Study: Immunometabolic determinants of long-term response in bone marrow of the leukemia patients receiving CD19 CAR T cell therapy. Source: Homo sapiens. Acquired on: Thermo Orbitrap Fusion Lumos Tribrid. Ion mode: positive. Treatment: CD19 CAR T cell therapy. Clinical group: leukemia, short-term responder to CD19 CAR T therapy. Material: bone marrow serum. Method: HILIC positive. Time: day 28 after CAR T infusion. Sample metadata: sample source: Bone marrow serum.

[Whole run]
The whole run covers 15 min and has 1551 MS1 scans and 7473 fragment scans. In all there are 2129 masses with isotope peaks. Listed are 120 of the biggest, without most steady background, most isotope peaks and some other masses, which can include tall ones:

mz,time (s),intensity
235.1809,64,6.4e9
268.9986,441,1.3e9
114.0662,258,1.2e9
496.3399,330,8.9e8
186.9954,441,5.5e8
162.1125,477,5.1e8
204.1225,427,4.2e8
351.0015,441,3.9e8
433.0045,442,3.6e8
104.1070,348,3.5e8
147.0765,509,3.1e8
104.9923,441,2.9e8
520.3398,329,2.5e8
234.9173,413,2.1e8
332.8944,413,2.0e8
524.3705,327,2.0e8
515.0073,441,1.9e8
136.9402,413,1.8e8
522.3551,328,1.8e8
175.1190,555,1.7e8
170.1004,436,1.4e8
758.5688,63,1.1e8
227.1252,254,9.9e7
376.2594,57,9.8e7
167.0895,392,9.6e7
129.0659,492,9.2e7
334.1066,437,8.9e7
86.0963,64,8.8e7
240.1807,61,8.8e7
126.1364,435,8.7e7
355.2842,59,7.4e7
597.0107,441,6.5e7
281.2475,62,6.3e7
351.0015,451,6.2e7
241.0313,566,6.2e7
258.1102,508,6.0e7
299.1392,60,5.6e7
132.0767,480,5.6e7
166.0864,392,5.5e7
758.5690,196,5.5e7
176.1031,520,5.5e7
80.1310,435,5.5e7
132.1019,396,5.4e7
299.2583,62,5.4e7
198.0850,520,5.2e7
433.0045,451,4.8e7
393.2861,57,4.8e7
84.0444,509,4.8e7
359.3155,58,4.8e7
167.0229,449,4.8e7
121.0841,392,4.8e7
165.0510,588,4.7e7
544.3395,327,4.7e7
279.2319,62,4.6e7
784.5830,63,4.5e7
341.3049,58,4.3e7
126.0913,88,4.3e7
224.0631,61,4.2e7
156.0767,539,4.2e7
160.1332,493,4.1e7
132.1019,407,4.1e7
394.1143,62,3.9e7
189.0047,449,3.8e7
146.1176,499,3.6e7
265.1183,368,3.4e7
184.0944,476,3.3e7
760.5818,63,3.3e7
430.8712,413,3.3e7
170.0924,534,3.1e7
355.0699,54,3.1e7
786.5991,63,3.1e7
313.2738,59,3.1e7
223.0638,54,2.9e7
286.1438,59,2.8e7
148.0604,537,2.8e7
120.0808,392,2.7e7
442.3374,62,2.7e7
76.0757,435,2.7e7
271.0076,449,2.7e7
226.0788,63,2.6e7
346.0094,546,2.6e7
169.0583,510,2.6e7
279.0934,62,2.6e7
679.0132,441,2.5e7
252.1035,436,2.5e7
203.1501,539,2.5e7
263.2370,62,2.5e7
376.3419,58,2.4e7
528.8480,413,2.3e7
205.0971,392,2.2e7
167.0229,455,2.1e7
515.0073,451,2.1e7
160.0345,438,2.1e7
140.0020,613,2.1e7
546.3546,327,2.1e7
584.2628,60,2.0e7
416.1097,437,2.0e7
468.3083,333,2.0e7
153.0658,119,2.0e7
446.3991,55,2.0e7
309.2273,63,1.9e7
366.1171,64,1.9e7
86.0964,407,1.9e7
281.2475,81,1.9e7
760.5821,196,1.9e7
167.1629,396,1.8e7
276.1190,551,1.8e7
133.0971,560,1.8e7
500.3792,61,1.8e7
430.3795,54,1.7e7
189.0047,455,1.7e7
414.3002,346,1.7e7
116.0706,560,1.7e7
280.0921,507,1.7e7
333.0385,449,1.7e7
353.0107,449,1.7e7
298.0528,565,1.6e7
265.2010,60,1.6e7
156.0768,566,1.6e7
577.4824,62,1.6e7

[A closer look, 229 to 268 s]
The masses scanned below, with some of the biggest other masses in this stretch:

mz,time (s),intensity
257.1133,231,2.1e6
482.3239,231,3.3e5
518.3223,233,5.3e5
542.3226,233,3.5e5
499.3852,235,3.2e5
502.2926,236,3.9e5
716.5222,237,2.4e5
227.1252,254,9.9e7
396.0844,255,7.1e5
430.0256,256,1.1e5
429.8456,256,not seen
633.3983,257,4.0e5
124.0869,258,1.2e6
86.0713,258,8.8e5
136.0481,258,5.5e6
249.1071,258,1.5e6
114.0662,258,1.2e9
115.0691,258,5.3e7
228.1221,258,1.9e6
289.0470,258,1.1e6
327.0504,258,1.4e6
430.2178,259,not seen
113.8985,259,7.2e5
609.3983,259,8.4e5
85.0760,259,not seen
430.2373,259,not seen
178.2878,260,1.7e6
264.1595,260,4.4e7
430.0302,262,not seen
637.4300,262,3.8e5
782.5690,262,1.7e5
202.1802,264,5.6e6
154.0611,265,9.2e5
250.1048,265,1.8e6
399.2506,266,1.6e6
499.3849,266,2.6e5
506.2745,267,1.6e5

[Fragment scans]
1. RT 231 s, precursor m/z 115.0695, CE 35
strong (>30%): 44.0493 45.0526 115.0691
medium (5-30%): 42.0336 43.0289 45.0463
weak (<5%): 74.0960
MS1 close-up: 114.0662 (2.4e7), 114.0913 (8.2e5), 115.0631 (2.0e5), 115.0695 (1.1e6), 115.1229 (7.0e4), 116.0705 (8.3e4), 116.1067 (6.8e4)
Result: [M+H]+ of C4H7N3O; best candidate, uncertain: Creatinine, CN1CC(=O)NC1=N. The selected precursor is its M+1 isotope peak.

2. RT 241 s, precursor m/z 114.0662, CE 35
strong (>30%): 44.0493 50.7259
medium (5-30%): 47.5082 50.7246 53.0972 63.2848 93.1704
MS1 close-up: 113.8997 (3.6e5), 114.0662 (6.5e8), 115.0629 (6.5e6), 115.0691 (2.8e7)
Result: Ion formula C4H8N3O+; adduct and structure open. Possibly formed in the source. Much of the strong signal is not assigned to this ion.

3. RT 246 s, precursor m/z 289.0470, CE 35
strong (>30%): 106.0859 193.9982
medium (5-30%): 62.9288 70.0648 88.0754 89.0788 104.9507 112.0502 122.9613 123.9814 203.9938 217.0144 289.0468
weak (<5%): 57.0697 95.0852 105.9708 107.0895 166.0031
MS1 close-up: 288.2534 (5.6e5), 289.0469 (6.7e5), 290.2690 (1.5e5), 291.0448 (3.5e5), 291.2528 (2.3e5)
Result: Small ions: 88.0754 C4H10NO+, 70.0648 C4H8N+. No confident formula. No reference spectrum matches.

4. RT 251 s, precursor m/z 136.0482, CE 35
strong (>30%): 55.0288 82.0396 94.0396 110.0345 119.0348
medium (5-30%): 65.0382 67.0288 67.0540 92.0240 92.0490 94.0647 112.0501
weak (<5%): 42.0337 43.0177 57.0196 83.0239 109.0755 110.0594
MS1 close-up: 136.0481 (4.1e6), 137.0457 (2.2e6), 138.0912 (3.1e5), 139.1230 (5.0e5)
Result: Comes out with scan 2, and together they fit one molecule, C4H7N3O, as [M+H]+ there and [M+Na]+ here. So this ion is probably C4H7N3NaO+.
Annotated peaks: 55.0288: C2H3N2+ (loss of C2H4NNaO) | 67.0288: C3H3N2+ (loss of CH4NNaO) | 82.0396: C3H4N3+ (loss of CH3NaO) | 94.0396: C4H4N3+ | 112.0501: C4H6N3O+ (loss of HNa)

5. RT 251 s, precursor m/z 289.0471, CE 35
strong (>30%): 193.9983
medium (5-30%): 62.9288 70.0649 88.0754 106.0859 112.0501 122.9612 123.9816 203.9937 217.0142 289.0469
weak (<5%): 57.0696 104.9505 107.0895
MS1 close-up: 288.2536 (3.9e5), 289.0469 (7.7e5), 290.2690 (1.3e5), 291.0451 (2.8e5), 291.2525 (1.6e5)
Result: Small ions: 88.0754 C4H10NO+, 70.0649 C4H8N+. No confident formula. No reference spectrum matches.

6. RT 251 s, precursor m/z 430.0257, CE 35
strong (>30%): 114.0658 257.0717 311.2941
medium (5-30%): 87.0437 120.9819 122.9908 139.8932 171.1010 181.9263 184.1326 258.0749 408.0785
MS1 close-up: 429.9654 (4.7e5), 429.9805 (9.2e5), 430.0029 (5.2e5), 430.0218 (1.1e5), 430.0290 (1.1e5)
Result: Small ions: 171.1010 C9H15O3+, 114.0658 C4H8N3O+, 87.0437 C4H7O2+. No confident formula. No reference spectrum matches. The spectrum may be mixed.

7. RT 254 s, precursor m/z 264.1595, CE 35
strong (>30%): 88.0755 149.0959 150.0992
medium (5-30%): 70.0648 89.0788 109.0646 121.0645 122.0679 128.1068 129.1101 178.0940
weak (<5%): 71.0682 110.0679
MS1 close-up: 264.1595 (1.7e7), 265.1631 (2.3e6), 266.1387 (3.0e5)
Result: C15H22NO3+; most likely C15H21NO3 as [M+H]+. No structure assigned. Much of the strong signal is not assigned to this ion.

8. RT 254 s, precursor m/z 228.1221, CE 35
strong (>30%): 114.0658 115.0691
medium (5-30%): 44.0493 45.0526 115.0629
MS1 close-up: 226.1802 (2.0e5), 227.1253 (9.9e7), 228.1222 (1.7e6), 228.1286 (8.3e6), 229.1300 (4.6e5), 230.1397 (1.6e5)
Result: Small ions: 44.0493 C2H6N+. No confident formula. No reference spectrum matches. The spectrum may be mixed.

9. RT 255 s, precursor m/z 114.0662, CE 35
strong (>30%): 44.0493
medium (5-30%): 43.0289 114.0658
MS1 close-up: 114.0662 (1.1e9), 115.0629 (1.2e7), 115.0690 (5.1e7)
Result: Ion formula C4H8N3O+; adduct and structure open. Possibly formed in the source.
Annotated peaks: 44.0493: C2H6N+ (loss of C2H2N2O) | 114.0658: C4H8N3O+ precursor

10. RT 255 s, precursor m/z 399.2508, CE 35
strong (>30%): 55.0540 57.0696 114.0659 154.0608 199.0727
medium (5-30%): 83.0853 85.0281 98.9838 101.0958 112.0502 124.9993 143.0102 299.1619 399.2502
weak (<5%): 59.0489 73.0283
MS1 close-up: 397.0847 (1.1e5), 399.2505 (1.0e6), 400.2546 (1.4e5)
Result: [M+H]+ of C18H39O7P; best candidate, uncertain: Tri(butoxyethyl)phosphate, CCCCOCCOP(=O)(OCCOCCCC)OCCOCCCC.
Annotated peaks: 55.0540: C4H7+ | 57.0696: C4H9+ | 59.0489: C3H7O+ | 83.0853: C6H11+ | 85.0281: C4H5O2+ | 98.9838: H4O4P+ | 101.0958: C6H13O+ | 124.9993: C2H6O4P+ | 143.0102: C2H8O5P+ | 199.0727: C6H16O5P+ | 399.2502: C18H40O7P+ precursor
Candidates for C18H39O7P [M+H]+, with the chance of each: Tri(butoxyethyl)phosphate, CCCCOCCOP(=O)(OCCOCCCC)OCCOCCCC 0.53 | other 0.47

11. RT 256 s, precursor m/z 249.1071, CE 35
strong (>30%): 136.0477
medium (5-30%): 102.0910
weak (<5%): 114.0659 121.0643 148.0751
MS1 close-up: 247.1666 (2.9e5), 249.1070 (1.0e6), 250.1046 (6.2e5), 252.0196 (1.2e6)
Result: This mass peaks at the same time as that of scan 2, and the two masses fit one molecule, C4H7N3O, as [M+H]+ there and [2M+Na]+ here. So this ion is probably C8H14N6NaO2+.
Annotated peaks: 102.0910: C5H12NO+ | 114.0659: C4H8N3O+ | 136.0477: C4H7N3NaO+

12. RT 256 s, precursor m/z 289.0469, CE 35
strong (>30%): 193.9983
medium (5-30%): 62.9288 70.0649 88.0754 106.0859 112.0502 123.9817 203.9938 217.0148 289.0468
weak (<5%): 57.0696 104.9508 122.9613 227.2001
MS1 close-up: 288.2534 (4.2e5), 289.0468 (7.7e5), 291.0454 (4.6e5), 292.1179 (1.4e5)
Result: Small ions: 88.0754 C4H10NO+, 70.0649 C4H8N+. No confident formula. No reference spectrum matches.

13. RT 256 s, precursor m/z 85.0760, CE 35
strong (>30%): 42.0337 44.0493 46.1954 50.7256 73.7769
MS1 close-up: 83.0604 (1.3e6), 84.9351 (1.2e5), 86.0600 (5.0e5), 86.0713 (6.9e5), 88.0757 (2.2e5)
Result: Ion formula C4H9N2+; adduct and structure open.
Annotated peaks: 42.0337: C2H4N+ (loss of C2H5N) | 44.0493: C2H6N+ (loss of C2H3N)

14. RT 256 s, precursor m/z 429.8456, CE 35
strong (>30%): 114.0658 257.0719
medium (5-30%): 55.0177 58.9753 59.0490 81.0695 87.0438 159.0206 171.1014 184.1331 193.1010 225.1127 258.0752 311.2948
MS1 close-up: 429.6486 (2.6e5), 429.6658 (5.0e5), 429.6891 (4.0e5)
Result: Small ions: 171.1014 C9H15O3+, 114.0658 C4H8N3O+, 87.0438 C4H7O2+, 81.0695 C6H9+, 59.0490 C3H7O+, 55.0177 C3H3O+. No confident formula. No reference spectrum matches.

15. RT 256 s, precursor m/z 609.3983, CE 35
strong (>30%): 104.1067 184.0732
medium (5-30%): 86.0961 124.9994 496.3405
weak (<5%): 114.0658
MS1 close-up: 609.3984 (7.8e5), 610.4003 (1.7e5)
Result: Small ions: 104.1067 C5H14NO+, 86.0961 C5H12N+. Often a marker: 104.1067 (choline); isomers are possible. Formula candidates: C28H58N4O8P+, score 0.25. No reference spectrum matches.

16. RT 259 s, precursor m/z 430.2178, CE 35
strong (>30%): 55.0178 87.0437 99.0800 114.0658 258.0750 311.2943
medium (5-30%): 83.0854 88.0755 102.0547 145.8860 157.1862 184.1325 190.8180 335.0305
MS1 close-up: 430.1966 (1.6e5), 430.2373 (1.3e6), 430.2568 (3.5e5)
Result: Small ions: 114.0658 C4H8N3O+, 102.0547 C4H8NO2+, 99.0800 C6H11O+, 88.0755 C4H10NO+, 87.0437 C4H7O2+, 83.0854 C6H11+, 55.0178 C3H3O+. No confident formula. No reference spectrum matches.

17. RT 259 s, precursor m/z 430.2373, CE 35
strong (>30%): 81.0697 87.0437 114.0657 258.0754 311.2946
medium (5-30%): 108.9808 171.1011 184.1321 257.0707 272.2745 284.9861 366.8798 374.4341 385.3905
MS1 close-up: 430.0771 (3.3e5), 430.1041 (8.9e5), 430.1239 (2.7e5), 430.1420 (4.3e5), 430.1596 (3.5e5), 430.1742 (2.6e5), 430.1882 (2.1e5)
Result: Small ions: 171.1011 C9H15O3+, 114.0657 C4H8N3O+, 87.0437 C4H7O2+, 81.0697 C6H9+. No confident formula. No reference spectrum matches.

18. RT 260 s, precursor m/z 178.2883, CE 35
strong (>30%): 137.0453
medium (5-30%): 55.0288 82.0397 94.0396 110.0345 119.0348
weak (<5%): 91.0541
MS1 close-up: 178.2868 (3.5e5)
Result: No confident formula. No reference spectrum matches.

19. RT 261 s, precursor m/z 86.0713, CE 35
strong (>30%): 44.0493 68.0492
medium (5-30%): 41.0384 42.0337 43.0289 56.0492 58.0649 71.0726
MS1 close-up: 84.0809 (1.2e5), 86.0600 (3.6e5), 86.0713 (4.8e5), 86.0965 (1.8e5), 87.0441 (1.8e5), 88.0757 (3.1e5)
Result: C3H8N3+; most likely C3H7N3 as [M+H]+. No structure assigned.
Annotated peaks: 42.0337: C2H4N+ (loss of CH4N2) | 44.0493: C2H6N+ (loss of CH2N2)

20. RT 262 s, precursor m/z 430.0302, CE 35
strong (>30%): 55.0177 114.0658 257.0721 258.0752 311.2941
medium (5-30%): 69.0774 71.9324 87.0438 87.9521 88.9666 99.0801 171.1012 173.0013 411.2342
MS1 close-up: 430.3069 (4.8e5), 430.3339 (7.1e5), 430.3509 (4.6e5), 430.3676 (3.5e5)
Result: Small ions: 171.1012 C9H15O3+, 114.0658 C4H8N3O+, 99.0801 C6H11O+, 87.0438 C4H7O2+, 55.0177 C3H3O+. No confident formula. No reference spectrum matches.

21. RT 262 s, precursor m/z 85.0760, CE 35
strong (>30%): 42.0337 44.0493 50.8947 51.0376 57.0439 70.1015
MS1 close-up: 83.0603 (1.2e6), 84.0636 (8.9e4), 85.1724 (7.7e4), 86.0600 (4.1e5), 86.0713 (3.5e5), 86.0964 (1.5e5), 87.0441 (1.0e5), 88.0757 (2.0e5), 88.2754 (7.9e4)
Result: Ion formula C4H9N2+; adduct and structure open.
Annotated peaks: 42.0337: C2H4N+ (loss of C2H5N) | 44.0493: C2H6N+ (loss of C2H3N) | 57.0439: C2H5N2+ (loss of C2H4)

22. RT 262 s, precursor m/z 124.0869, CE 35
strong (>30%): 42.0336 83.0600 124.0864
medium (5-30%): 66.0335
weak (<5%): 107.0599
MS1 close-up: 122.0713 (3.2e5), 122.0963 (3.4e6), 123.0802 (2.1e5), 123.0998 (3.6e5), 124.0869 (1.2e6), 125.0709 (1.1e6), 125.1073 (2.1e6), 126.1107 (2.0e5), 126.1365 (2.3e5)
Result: Ion formula C6H10N3+; adduct and structure open.
Annotated peaks: 42.0336: C2H4N+ (loss of C4H6N2) | 66.0335: C4H4N+ (loss of C2H6N2) | 83.0600: C4H7N2+ (loss of C2H3N) | 124.0864: C6H10N3+ precursor

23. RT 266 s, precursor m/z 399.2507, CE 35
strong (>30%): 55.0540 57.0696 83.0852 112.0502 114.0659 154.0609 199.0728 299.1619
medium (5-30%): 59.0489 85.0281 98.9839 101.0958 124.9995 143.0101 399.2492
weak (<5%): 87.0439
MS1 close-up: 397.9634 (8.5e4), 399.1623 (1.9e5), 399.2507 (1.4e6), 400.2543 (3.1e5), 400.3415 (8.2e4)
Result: [M+H]+ of C18H39O7P; best candidate, uncertain: Tri(butoxyethyl)phosphate, CCCCOCCOP(=O)(OCCOCCCC)OCCOCCCC. Likely class: Organic phosphoric acids and derivatives.
Annotated peaks: 55.0540: C4H7+ | 57.0696: C4H9+ | 59.0489: C3H7O+ | 83.0852: C6H11+ | 85.0281: C4H5O2+ | 98.9839: H4O4P+ | 101.0958: C6H13O+ | 124.9995: C2H6O4P+ | 143.0101: C2H8O5P+ | 199.0728: C6H16O5P+ | 399.2492: C18H40O7P+ precursor
Candidates for C18H39O7P [M+H]+, with the chance of each: Tri(butoxyethyl)phosphate, CCCCOCCOP(=O)(OCCOCCCC)OCCOCCCC 0.53 | other 0.47

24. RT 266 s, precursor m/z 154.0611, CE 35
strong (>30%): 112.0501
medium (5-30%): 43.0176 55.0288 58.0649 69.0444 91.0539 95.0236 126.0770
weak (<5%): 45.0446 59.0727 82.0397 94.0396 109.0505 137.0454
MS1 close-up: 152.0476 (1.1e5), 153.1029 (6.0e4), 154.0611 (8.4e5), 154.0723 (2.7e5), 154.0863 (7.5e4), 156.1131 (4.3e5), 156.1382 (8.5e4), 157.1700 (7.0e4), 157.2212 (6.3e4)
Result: C6H8N3O2+; most likely C6H7N3O2 as [M+H]+. No structure assigned.
Annotated peaks: 43.0176: C2H3O+ | 55.0288: C2H3N2+ (loss of C4H5NO2) | 58.0649: C3H8N+ (loss of C3N2O2) | 69.0444: C3H5N2+ (loss of C3H3NO2) | 82.0397: C3H4N3+ (loss of C3H4O2) | 95.0236: C4H3N2O+ (loss of C2H5NO) | 112.0501: C4H6N3O+ (loss of C2H2O)
Candidates for C6H7N3O2 [M+H]+, with the chance of each: N-(2-oxo-1H-pyrimidin-6-yl)acetamide, CC(=O)Nc1ccnc(=O)[nH]1 0.37 | other 0.63

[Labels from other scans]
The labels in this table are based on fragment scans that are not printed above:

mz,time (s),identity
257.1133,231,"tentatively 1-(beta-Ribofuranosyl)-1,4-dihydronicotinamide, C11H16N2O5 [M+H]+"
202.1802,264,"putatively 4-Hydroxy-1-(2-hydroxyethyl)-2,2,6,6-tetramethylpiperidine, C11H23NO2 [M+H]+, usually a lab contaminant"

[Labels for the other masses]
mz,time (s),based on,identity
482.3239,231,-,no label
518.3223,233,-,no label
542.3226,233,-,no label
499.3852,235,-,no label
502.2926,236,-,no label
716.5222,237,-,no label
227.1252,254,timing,probably [2M+H]+ of the molecule that gives 114.0662 (C4H7N3O)
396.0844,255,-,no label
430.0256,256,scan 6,no label
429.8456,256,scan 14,no label
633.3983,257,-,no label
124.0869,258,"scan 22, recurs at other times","C6H10N3+ (perhaps background, or a peak's tail)"
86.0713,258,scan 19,probably C3H7N3 [M+H]+
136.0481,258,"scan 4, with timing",probably [M+Na]+ of the molecule that gives 114.0662 (C4H7N3O)
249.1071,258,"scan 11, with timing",probably [2M+Na]+ of the molecule that gives 114.0662 (C4H7N3O)
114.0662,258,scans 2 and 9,"probably C4H8N3O+ (the spectrum may be mixed), which with 136.0481, 227.1252 and 249.1071 fits [M+H]+ of C4H7N3O"
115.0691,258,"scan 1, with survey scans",probably an isotope peak of 114.0662
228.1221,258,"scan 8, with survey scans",probably an isotope peak of 227.1252
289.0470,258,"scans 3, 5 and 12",no label
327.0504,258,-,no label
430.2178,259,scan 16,no label
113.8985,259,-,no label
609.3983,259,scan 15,no label
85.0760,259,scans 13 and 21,"C4H9N2+ (not in the survey scan, so doubtful)"
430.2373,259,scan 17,no label
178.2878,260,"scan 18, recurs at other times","no label (perhaps background, or a peak's tail)"
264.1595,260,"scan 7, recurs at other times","probably C15H21NO3 [M+H]+ (the spectrum may be mixed) (perhaps background, or a peak's tail)"
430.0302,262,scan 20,no label
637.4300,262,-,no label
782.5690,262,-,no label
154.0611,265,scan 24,probably C6H7N3O2 [M+H]+
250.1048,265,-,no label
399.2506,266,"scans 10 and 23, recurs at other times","tentatively Tri(butoxyethyl)phosphate, C18H39O7P [M+H]+, usually a lab contaminant (perhaps background, or a peak's tail)"
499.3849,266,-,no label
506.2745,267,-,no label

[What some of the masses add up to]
- At 258 s, 4 masses probably come from one molecule, C4H7N3O: 114.0662 [M+H]+, 136.0481 [M+Na]+, 227.1252 [2M+H]+ and 249.1071 [2M+Na]+.